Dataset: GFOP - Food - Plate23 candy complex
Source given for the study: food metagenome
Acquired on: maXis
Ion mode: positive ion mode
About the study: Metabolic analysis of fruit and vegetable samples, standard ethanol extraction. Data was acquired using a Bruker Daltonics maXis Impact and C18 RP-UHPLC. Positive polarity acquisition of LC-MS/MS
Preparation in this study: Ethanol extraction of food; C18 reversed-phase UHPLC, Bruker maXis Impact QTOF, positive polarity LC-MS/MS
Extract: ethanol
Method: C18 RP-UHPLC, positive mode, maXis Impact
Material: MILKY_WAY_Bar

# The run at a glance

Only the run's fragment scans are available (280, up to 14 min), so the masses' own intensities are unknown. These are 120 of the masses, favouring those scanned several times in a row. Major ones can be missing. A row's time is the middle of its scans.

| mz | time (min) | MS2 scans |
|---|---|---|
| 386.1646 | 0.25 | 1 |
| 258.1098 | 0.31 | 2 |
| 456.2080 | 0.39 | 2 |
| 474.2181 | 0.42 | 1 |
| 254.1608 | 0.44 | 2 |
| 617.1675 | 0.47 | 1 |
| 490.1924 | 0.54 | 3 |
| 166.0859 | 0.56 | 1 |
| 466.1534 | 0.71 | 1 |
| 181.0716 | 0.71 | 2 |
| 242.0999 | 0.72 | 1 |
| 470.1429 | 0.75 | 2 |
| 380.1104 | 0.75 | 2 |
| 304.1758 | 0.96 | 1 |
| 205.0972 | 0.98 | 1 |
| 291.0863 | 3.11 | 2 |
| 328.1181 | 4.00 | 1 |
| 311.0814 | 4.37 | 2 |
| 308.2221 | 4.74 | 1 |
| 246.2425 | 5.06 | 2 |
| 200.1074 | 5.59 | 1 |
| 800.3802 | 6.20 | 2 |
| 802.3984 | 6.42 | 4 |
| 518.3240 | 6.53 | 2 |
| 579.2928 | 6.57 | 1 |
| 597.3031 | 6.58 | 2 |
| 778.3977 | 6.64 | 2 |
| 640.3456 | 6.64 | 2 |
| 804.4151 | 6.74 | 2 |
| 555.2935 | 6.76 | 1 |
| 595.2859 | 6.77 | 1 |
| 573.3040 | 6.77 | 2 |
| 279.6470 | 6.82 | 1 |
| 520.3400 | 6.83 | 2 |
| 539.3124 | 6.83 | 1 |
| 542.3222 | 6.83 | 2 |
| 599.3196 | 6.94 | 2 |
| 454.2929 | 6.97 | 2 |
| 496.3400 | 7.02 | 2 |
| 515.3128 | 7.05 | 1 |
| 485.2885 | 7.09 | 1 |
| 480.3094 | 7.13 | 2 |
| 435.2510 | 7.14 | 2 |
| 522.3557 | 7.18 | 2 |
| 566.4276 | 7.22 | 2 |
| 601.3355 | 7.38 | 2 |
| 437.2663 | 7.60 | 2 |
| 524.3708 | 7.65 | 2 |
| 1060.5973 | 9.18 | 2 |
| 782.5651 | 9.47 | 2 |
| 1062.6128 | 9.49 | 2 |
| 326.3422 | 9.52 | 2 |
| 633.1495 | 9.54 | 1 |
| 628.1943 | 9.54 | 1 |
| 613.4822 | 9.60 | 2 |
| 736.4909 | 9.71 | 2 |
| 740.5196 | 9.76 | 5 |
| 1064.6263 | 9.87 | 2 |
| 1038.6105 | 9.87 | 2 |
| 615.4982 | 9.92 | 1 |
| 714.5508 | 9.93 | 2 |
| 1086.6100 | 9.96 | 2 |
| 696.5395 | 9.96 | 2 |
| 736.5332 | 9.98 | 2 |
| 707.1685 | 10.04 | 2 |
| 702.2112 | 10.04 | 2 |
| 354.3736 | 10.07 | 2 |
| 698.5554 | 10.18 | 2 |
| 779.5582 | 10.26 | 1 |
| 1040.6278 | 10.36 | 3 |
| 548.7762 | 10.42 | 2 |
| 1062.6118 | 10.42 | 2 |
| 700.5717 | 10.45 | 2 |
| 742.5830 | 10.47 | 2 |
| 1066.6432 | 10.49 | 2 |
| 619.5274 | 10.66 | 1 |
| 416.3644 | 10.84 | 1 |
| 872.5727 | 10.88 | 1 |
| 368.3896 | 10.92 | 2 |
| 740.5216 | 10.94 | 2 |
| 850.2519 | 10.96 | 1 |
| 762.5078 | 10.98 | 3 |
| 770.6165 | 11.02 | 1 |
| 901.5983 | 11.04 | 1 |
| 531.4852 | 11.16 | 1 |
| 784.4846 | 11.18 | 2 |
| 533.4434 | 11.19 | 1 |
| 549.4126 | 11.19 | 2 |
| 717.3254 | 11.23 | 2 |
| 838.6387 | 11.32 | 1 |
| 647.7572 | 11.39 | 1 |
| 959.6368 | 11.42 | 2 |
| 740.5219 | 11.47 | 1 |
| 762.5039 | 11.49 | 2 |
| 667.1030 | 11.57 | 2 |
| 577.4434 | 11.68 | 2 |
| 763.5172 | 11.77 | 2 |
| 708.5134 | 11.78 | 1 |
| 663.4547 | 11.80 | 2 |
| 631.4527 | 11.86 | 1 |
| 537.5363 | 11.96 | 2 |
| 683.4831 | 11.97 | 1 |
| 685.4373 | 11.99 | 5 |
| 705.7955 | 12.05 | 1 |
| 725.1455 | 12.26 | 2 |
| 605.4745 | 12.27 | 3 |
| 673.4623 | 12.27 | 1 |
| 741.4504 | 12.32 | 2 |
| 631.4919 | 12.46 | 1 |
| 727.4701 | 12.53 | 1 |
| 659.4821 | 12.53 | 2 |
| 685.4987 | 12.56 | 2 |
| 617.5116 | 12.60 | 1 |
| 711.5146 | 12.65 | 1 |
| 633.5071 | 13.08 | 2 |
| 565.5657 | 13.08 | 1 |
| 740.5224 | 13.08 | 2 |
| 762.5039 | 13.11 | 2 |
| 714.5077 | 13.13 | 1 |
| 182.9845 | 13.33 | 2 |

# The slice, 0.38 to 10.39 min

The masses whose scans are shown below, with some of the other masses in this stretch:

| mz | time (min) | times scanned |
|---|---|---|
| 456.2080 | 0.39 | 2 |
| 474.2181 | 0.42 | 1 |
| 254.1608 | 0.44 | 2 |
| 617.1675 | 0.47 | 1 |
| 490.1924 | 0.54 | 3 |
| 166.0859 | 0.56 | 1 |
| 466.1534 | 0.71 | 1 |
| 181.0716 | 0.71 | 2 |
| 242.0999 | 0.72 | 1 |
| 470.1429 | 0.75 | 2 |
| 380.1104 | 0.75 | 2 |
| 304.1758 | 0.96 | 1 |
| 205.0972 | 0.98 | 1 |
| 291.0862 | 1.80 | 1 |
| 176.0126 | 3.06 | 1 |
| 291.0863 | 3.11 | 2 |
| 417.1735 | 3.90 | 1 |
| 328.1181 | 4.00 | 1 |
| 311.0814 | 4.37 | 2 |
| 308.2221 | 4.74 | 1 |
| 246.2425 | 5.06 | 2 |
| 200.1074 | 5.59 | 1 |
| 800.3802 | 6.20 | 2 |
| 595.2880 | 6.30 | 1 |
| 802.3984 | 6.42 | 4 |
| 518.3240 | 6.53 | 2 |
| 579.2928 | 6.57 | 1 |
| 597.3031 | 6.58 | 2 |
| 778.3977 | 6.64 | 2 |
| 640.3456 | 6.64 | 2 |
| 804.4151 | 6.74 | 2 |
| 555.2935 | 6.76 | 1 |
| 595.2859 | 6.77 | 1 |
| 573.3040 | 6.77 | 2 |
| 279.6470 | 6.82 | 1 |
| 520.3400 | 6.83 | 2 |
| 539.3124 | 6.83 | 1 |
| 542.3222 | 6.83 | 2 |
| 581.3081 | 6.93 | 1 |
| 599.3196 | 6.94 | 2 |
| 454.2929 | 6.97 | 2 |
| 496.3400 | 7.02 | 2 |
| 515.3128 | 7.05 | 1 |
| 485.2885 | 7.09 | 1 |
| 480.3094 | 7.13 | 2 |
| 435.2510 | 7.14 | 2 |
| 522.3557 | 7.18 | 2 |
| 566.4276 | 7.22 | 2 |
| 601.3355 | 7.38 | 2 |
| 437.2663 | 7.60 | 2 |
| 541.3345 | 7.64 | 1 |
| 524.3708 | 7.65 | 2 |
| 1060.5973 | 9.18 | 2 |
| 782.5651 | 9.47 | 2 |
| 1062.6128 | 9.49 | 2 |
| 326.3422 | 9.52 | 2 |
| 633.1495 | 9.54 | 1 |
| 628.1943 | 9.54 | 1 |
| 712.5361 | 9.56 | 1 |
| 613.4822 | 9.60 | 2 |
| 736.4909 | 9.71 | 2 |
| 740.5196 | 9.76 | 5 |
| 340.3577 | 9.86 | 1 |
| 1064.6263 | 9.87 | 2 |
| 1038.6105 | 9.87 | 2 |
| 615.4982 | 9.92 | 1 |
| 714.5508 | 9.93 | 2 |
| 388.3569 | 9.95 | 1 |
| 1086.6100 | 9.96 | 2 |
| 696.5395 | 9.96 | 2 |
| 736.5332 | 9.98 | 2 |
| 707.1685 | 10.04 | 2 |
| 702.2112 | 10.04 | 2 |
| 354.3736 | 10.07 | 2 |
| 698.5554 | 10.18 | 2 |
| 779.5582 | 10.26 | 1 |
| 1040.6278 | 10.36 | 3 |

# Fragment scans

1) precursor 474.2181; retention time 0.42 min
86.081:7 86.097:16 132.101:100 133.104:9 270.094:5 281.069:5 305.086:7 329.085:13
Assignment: Ion formula probably C18H36NO13+. This ion alone may not settle the call.
Peak formulas, by exact mass: 86.097 C5H12N+; 132.101 C6H14NO2+

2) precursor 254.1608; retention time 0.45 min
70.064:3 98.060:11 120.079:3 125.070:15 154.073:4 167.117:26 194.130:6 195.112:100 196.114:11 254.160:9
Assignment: [M+H]+ of C11H19N5O2; a weak lead is Verpacamide A, NC(N)=NCCCC1NC(=O)C2CCCN2C1=O or something close to it. Class: Carboxylic acids and derivatives.
Peak formulas, by exact mass: 98.060 C5H8NO+; 125.070 C6H9N2O+; 167.117 C9H15N2O+ (C2H5N3O lost); 195.112 C10H15N2O2+ (CH5N3 lost); 254.160 C11H20N5O2+ (precursor)

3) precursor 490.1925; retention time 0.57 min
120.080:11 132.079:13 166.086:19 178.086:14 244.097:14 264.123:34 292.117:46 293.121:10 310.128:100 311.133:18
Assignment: Likely formula C21H31NO12 ([M+H]+, ion C21H32NO12+). Class: Carboxylic acids and derivatives.
Peak formulas, by exact mass: 120.080 C8H10N+; 132.079 C9H10N+; 166.086 C9H12NO2+; 178.086 C10H12NO2+; 244.097 C14H14NO3+; 264.123 C14H18NO4+; 292.117 C15H18NO5+
Chance of each structure for C21H31NO12 [M+H]+: O=C(O)C(Cc1ccccc1)NCC1(O)OCC(O)C(OC2OC(CO)C(O)C(O)C2O)C1O: 0.24; O=C(O)C(Cc1ccccc1)NCC1(O)OC(CO)C(OC2OC(CO)C(O)C(O)C2O)C1O (in silico): 0.06; other: 0.70

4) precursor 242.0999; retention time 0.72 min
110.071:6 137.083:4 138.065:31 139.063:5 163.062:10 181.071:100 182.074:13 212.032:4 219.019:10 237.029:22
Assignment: Small ions: 138.065 C6H8N3O+, 110.071 C5H8N3+.

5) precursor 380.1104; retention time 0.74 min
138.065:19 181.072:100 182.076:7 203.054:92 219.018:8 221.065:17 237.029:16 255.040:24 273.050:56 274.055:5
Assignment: Formula candidates: C17H14N7O4+ 0.14. Small ions: 138.065 C6H8N3O+.

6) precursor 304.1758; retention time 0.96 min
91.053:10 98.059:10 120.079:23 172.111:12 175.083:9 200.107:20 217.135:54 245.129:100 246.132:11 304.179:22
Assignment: Ion formula probably C15H22N5O2+. This scan alone may not settle the call.

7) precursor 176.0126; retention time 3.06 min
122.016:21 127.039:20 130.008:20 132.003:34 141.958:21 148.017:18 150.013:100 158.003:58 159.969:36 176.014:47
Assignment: Mass differences fit H2O to 158.003, CO to 148.017.

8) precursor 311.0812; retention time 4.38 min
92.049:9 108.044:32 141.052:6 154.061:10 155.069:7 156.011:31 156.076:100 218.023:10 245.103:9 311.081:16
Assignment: Likely Sulfadimethoxine, COc1cc(NS(=O)(=O)c2ccc(N)cc2)nc(OC)n1 (C12H14N4O4S, [M+H]+). Class: Benzene and substituted derivatives.
Peak formulas, by exact mass: 92.049 C6H6N+ (piece *c1ccc(N)cc1); 108.044 C6H6NO+; 154.061 C6H8N3O2+ (piece *Nc1cc(OC)nc(OC)n1); 155.069 C8H11O3+; 156.011 C6H6NO2S+ (piece *S(=O)(=O)c1ccc(N)cc1); 156.076 C6H10N3O2+ (piece *Nc1cc(OC)nc(OC)n1); 245.103 C12H13N4O2+ (H2O2S lost); 311.081 C12H15N4O4S+ (precursor)
Chance of each structure for C12H14N4O4S [M+H]+: Sulfadimethoxine, COc1cc(NS(=O)(=O)c2ccc(N)cc2)nc(OC)n1: 0.79; sulphamoprine, COc1cc(OC)nc(NS(=O)(=O)c2ccc(N)cc2)n1: 0.09; Sulfadoxine, COc1ncnc(NS(=O)(=O)c2ccc(N)cc2)c1OC: 0.05; other: 0.07

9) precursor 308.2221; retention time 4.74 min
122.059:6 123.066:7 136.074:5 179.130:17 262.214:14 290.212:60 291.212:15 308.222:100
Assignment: The ion is C18H30NO3+. This scan alone may not settle the call.

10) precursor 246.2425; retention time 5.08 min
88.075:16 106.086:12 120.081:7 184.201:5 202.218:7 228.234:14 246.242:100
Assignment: The ion is C14H32NO2+.

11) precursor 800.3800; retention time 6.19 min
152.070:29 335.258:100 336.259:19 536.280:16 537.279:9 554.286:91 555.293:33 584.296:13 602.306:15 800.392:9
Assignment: Small ions: 152.070 C8H10NO2+.

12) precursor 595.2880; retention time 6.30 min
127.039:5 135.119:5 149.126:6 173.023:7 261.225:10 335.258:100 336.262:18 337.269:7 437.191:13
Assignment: Unknown.

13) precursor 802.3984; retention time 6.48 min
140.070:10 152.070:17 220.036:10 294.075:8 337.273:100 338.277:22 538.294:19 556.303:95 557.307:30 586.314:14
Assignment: Small ions: 152.070 C8H10NO2+, 140.070 C7H10NO2+.

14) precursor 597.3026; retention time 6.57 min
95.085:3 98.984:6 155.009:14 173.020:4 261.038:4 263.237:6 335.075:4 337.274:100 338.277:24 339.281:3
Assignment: The ion is C27H50O12P+.

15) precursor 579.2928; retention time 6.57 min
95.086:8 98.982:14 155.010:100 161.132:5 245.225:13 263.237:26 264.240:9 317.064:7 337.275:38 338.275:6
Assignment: Ion formula probably C27H48O11P+. Class: Glycerophospholipids.
Peak formulas, by exact mass: 155.010 C3H8O5P+; 161.132 C12H17+; 245.225 C18H29+; 317.064 C16H13O7+

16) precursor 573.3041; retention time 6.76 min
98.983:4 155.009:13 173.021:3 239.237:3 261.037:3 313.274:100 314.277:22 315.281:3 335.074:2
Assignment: The ion is C25H50O12P+.

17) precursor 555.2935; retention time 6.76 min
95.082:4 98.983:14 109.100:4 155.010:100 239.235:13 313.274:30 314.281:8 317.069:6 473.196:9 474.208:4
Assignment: Probably LPI 16:0, C25H49O12P, as [M+H-H2O]+.
Peak formulas, by exact mass: 98.983 H4O4P+; 155.010 C3H8O5P+; 239.235 C16H31O+

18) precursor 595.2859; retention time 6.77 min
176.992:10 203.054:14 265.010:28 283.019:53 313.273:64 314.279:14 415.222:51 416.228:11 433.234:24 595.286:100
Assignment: Probably LPI 16:0, C25H49O12P, as [M+Na]+.
Peak formulas, by exact mass: 176.992 C3H7NaO5P+; 203.054 C8H11O6+; 283.019 C6H13NaO9P+; 313.273 C19H37O3+; 433.234 C21H38O7P+; 595.286 C25H49NaO12P+ (precursor)

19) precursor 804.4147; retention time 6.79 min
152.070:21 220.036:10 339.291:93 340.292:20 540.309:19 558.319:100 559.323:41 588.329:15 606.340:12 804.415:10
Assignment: Small ions: 152.070 C8H10NO2+.

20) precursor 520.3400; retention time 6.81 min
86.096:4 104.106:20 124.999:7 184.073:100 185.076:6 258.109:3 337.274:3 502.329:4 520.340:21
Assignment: Lipid: LPC 18:2 (C26H50NO7P, [M+H]+).
Peak formulas, by exact mass: 104.106 C5H14NO+; 124.999 C2H6O4P+; 184.073 C5H15NO4P+; 520.340 C26H51NO7P+ (precursor)

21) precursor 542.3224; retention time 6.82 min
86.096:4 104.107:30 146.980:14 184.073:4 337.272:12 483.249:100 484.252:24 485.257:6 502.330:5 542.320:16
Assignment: Comes out with scan 20, and the two masses fit one molecule, C26H50NO7P, as [M+H]+ there and [M+Na]+ here. That would make the ion C26H50NNaO7P+.

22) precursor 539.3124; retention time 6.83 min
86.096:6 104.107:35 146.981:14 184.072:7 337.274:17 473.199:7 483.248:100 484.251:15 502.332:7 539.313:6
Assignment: Mass differences fit C4H8 to 483.248. Small ions: 104.107 C5H14NO+, 86.096 C5H12N+. Commonly read as 104.107 (choline), though other structures fit.

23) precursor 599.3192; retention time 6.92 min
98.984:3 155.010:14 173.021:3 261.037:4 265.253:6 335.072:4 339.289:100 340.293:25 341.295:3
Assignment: The ion is C27H52O12P+.

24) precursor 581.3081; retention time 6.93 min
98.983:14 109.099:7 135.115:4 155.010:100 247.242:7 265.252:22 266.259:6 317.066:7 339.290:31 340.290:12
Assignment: Tentatively the lipid LPI 18:1 (C27H51O12P, [M+H-H2O]+).
Peak formulas, by exact mass: 98.983 H4O4P+; 155.010 C3H8O5P+; 247.242 C18H31+; 265.252 C18H33O+

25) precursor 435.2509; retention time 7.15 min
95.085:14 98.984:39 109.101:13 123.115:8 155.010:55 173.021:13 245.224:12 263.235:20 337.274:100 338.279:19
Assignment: The ion is C21H40O7P+. Class: Glycerophospholipids.
Peak formulas, by exact mass: 95.085 C7H11+; 98.984 H4O4P+; 109.101 C8H13+; 155.010 C3H8O5P+; 173.021 C3H10O6P+; 245.224 C18H29+; 263.235 C18H31O+

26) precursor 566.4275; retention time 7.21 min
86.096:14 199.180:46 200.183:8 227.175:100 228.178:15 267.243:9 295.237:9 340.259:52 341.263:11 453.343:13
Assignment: Likely formula C30H55N5O5 ([M+H]+, ion C30H56N5O5+). Class: Carboxylic acids and derivatives.
Peak formulas, by exact mass: 86.096 C5H12N+; 199.180 C11H23N2O+; 227.175 C12H23N2O2+; 267.243 C16H31N2O+; 295.237 C17H31N2O2+
Chance of each structure for C30H55N5O5 [M+H]+: CC(C)CC1NC(=O)C(CC(C)C)NC(=O)C(CC(C)C)NC(=O)C(CC(C)C)NC(=O)C(CC(C)C)NC1=O: 0.19; Viscumamide, CCC(C)C1NC(=O)C(CC(C)C)NC(=O)C(C(C)CC)NC(=O)C(CC(C)C)NC(=O)C(CC(C)C)NC1=O: 0.13; Clavatustide C, CCC(C)C1NC(=O)C(CC(C)C)NC(=O)C(CC(C)C)NC(=O)C(CC(C)C)NC(=O)C(C(C)CC)NC1=O: 0.07; Cyclo-(L-Ile-Leu-Leu-Leu-Leu), CCC(C)C1NC(=O)C(CC(C)C)NC(=O)C(CC(C)C)NC(=O)C(CC(C)C)NC(=O)C(CC(C)C)NC1=O: 0.07; other: 0.54

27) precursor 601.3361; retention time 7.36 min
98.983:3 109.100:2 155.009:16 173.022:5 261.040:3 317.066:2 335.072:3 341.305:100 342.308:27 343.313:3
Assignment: Probably LPI 18:0, C27H53O12P, as [M+H]+.
Peak formulas, by exact mass: 155.009 C3H8O5P+; 341.305 C21H41O3+

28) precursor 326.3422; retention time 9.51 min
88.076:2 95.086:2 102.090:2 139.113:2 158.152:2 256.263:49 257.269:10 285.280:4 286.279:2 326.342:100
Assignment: Formula candidates: C21H44NO+ 0.70. If right, neutral C21H43NO, [M+H]+. Assuming C21H44NO+: assigned ions: 256.263 C16H34NO+, 88.076 C4H10NO+.

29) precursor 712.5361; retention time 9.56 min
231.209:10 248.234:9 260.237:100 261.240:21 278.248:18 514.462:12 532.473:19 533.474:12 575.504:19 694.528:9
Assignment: Tentatively the lipid HexCer 34:3;O3 (C40H73NO9, [M+H]+).
Peak formulas, by exact mass: 231.209 C17H27+; 260.237 C18H30N+; 533.474 C31H65O6+

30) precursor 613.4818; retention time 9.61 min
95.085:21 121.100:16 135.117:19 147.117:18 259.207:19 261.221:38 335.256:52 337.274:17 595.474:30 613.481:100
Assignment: The ion is C39H65O5+. This scan alone may not settle the call.

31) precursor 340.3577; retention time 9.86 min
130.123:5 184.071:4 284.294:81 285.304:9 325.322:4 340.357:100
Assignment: Likely formula C22H45NO ([M+H]+, ion C22H46NO+).
Peak formulas, by exact mass: 130.123 C7H16NO+; 284.294 C18H38NO+ (C4H8 lost); 340.357 C22H46NO+ (precursor)
Chance of each structure for C22H45NO [M+H]+: N-butyloctadecanamide, CCCCCCCCCCCCCCCCCC(=O)NCCCC: 0.19; N-butan-2-yl-16-methylheptadecanamide, CCC(C)NC(=O)CCCCCCCCCCCCCCC(C)C: 0.03; other: 0.78

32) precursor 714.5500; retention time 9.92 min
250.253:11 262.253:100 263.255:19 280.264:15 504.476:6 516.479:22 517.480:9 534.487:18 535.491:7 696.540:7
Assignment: Tentatively the lipid HexCer 34:2;O3 (C40H75NO9, [M+H]+).
Peak formulas, by exact mass: 262.253 C18H32N+; 504.476 C33H62NO2+; 534.487 C34H64NO3+; 696.540 C40H74NO8+ (H2O lost)

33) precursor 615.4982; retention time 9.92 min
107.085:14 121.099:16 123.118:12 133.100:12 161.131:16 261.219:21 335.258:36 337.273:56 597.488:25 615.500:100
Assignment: Small ions: 107.085 C8H11+.

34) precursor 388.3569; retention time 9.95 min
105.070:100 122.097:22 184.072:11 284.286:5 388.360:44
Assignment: Likely formula C26H45NO ([M+H]+, ion C26H46NO+).
Peak formulas, by exact mass: 105.070 C8H9+; 122.097 C8H12N+
Chance of each structure for C26H45NO [M+H]+: N-(2-phenylethyl)octadecanamide, CCCCCCCCCCCCCCCCCC(=O)NCCc1ccccc1 (in silico): 0.10; other: 0.90

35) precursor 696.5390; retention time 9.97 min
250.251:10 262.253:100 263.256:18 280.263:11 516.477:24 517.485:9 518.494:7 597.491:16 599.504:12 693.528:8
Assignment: Comes out with scan 32, and the two masses fit one molecule, C40H75NO9, as [M+H]+ there and [M+H-H2O]+ here. From this scan alone: Tentatively the lipid HexCer 34:3;O2 (C40H73NO8, [M+H]+).
Peak formulas, by exact mass: 250.251 C17H32N+; 262.253 C18H32N+; 280.263 C18H34NO+

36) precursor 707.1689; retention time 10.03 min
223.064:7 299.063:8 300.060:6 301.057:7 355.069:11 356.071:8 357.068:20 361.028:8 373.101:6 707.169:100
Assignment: Likely siloxane background ion. This scan alone may not settle the call.

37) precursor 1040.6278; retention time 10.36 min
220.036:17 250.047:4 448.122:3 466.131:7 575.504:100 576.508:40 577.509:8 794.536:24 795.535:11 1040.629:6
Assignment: Likely formula C51H94NO18P ([M+H]+, ion C51H95NO18P+).

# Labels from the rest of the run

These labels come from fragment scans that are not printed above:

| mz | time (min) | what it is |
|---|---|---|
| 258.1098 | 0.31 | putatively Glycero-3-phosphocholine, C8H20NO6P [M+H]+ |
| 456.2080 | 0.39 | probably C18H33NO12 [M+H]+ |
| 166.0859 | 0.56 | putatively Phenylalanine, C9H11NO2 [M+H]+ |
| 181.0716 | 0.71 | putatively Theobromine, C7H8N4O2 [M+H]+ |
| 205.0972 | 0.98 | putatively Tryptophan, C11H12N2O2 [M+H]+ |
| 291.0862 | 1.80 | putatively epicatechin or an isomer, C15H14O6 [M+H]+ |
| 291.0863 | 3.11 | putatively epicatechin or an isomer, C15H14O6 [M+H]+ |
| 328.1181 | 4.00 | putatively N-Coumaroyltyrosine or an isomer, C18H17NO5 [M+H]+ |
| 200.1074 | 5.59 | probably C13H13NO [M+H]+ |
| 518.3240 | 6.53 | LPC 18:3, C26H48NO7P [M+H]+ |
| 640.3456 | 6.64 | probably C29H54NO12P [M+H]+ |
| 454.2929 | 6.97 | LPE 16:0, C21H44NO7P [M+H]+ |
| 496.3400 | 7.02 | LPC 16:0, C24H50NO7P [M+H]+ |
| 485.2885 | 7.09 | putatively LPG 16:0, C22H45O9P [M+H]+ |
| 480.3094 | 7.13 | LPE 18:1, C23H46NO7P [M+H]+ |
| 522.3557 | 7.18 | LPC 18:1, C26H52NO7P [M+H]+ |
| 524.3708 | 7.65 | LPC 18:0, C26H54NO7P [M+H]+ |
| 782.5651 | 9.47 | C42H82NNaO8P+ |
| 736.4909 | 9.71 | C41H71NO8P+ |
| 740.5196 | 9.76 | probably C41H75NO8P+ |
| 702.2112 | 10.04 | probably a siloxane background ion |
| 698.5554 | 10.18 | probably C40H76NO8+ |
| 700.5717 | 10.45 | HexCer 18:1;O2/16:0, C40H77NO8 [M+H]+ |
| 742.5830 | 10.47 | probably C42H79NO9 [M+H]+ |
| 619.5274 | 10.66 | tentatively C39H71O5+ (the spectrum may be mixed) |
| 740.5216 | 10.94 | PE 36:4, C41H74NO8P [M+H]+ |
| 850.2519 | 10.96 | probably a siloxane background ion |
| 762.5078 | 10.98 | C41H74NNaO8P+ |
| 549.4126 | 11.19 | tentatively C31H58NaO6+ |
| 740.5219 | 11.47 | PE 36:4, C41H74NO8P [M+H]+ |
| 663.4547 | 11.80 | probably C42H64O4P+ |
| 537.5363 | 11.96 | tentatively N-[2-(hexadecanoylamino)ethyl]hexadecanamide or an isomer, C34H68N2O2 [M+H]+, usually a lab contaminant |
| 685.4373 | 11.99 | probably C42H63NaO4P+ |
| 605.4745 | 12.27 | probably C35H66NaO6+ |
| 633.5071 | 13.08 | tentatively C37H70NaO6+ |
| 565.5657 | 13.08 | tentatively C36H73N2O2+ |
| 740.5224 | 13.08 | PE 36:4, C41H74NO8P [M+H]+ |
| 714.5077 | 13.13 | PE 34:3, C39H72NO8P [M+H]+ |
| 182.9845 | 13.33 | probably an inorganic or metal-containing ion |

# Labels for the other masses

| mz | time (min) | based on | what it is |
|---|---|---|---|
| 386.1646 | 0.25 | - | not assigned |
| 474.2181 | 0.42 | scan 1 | tentatively C18H36NO13+ |
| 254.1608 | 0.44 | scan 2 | tentatively Verpacamide A or an isomer, C11H19N5O2 [M+H]+ |
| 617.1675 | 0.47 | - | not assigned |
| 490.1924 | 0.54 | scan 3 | probably C21H31NO12 [M+H]+ |
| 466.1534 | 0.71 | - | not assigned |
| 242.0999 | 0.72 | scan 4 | not assigned |
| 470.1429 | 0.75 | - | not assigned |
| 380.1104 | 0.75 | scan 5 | not assigned |
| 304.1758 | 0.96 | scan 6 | tentatively C15H22N5O2+ |
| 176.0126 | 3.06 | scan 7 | not assigned |
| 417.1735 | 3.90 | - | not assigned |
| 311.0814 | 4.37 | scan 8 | likely Sulfadimethoxine, C12H14N4O4S [M+H]+, often an added standard |
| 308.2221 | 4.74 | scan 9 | probably C18H30NO3+ |
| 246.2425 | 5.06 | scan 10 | probably C14H32NO2+ |
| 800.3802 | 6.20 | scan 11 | not assigned |
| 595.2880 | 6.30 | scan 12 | not assigned |
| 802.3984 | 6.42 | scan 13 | not assigned |
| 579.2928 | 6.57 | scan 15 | tentatively C27H48O11P+ |
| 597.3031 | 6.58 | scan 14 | probably C27H50O12P+ |
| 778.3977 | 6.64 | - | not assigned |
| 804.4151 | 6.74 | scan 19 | not assigned |
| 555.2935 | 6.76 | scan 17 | likely LPI 16:0, C25H49O12P [M+H-H2O]+ |
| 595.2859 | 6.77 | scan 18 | likely LPI 16:0, C25H49O12P [M+Na]+ |
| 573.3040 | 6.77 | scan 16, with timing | probably [M+H]+ of the molecule that gives 595.2859 (likely LPI 16:0) |
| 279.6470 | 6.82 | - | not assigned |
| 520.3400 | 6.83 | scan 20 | LPC 18:2, C26H50NO7P [M+H]+ |
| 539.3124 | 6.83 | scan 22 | not assigned |
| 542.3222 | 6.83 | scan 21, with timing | probably [M+Na]+ of the molecule that gives 520.3400 (LPC 18:2) |
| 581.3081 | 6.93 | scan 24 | tentatively LPI 18:1, C27H51O12P [M+H-H2O]+ |
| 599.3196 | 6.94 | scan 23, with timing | probably [M+H]+ of the molecule that gives 581.3081 (tentatively LPI 18:1) |
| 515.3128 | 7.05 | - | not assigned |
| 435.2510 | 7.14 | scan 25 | C21H40O7P+ |
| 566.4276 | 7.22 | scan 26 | probably C30H55N5O5 [M+H]+ |
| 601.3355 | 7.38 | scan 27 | likely LPI 18:0, C27H53O12P [M+H]+ |
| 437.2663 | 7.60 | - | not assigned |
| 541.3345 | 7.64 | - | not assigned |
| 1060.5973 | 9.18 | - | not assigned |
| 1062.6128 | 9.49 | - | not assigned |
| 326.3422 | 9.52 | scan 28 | not assigned |
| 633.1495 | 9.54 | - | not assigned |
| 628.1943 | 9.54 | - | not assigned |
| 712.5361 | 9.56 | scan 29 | tentatively HexCer 34:3;O3, C40H73NO9 [M+H]+ |
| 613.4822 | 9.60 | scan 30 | probably C39H65O5+ |
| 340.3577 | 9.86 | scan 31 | probably C22H45NO [M+H]+ |
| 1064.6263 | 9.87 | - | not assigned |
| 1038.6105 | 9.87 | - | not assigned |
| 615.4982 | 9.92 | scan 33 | not assigned |
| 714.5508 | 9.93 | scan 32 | tentatively HexCer 34:2;O3, C40H75NO9 [M+H]+ |
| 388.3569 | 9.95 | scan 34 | probably C26H45NO [M+H]+ |
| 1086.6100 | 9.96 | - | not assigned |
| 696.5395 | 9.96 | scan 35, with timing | tentatively HexCer 34:3;O2, C40H73NO8 [M+H]+, though it may just be [M+H-H2O]+ of the molecule that gives 714.5508 (tentatively HexCer 34:2;O3) |
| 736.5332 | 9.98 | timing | probably [M+Na]+ of the molecule that gives 714.5508 (tentatively HexCer 34:2;O3) |
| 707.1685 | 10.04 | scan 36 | probably a siloxane background ion |
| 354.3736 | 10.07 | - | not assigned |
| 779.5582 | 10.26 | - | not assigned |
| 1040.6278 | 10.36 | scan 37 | probably C51H94NO18P [M+H]+ |
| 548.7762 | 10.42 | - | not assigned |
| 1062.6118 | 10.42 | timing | probably [M+Na]+ of the molecule that gives 1040.6278 (C51H94NO18P) |
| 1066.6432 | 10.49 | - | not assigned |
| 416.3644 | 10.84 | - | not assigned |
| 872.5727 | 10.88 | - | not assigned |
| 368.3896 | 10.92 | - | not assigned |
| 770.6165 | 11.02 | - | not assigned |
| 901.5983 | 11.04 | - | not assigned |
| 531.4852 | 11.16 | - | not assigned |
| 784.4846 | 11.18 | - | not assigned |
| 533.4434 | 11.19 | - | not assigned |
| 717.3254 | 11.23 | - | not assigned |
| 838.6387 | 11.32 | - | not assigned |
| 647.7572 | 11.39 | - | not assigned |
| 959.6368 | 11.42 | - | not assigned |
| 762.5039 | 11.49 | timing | probably [M+Na]+ of the molecule that gives 740.5219 (PE 36:4) |
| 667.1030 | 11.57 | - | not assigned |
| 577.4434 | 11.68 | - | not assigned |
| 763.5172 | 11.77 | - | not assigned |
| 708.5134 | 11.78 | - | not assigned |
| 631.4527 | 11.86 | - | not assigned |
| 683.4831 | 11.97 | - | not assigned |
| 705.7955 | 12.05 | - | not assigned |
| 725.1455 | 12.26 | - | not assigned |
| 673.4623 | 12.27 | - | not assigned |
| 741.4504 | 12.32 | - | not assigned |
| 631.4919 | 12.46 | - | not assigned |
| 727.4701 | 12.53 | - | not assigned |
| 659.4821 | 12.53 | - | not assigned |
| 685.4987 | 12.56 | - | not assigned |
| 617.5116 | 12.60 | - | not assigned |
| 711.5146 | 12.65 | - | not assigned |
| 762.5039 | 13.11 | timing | probably [M+Na]+ of the molecule that gives 740.5224 (PE 36:4) |

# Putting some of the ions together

- At 6.77 min, 2 masses probably come from one molecule, likely LPI 16:0 (C25H49O12P): 595.2859 [M+Na]+ and 573.3040 [M+H]+.
- At 6.83 min, 2 masses probably come from one molecule, LPC 18:2 (C26H50NO7P): 520.3400 [M+H]+ and 542.3222 [M+Na]+.
- At 6.93 min, 2 masses probably come from one molecule, tentatively LPI 18:1 (C27H51O12P): 581.3081 [M+H-H2O]+ and 599.3196 [M+H]+.
- At 9.93 min, 2 masses probably come from one molecule, tentatively HexCer 34:2;O3 (C40H75NO9): 714.5508 [M+H]+ and 736.5332 [M+Na]+.
- At 10.36 min, 2 masses probably come from one molecule, C51H94NO18P: 1040.6278 [M+H]+ and 1062.6118 [M+Na]+.
- At 11.47 min, 2 masses probably come from one molecule, PE 36:4 (C41H74NO8P): 740.5219 [M+H]+ and 762.5039 [M+Na]+.
- At 13.08 min, 2 masses probably come from one molecule, PE 36:4 (C41H74NO8P): 740.5224 [M+H]+ and 762.5039 [M+Na]+.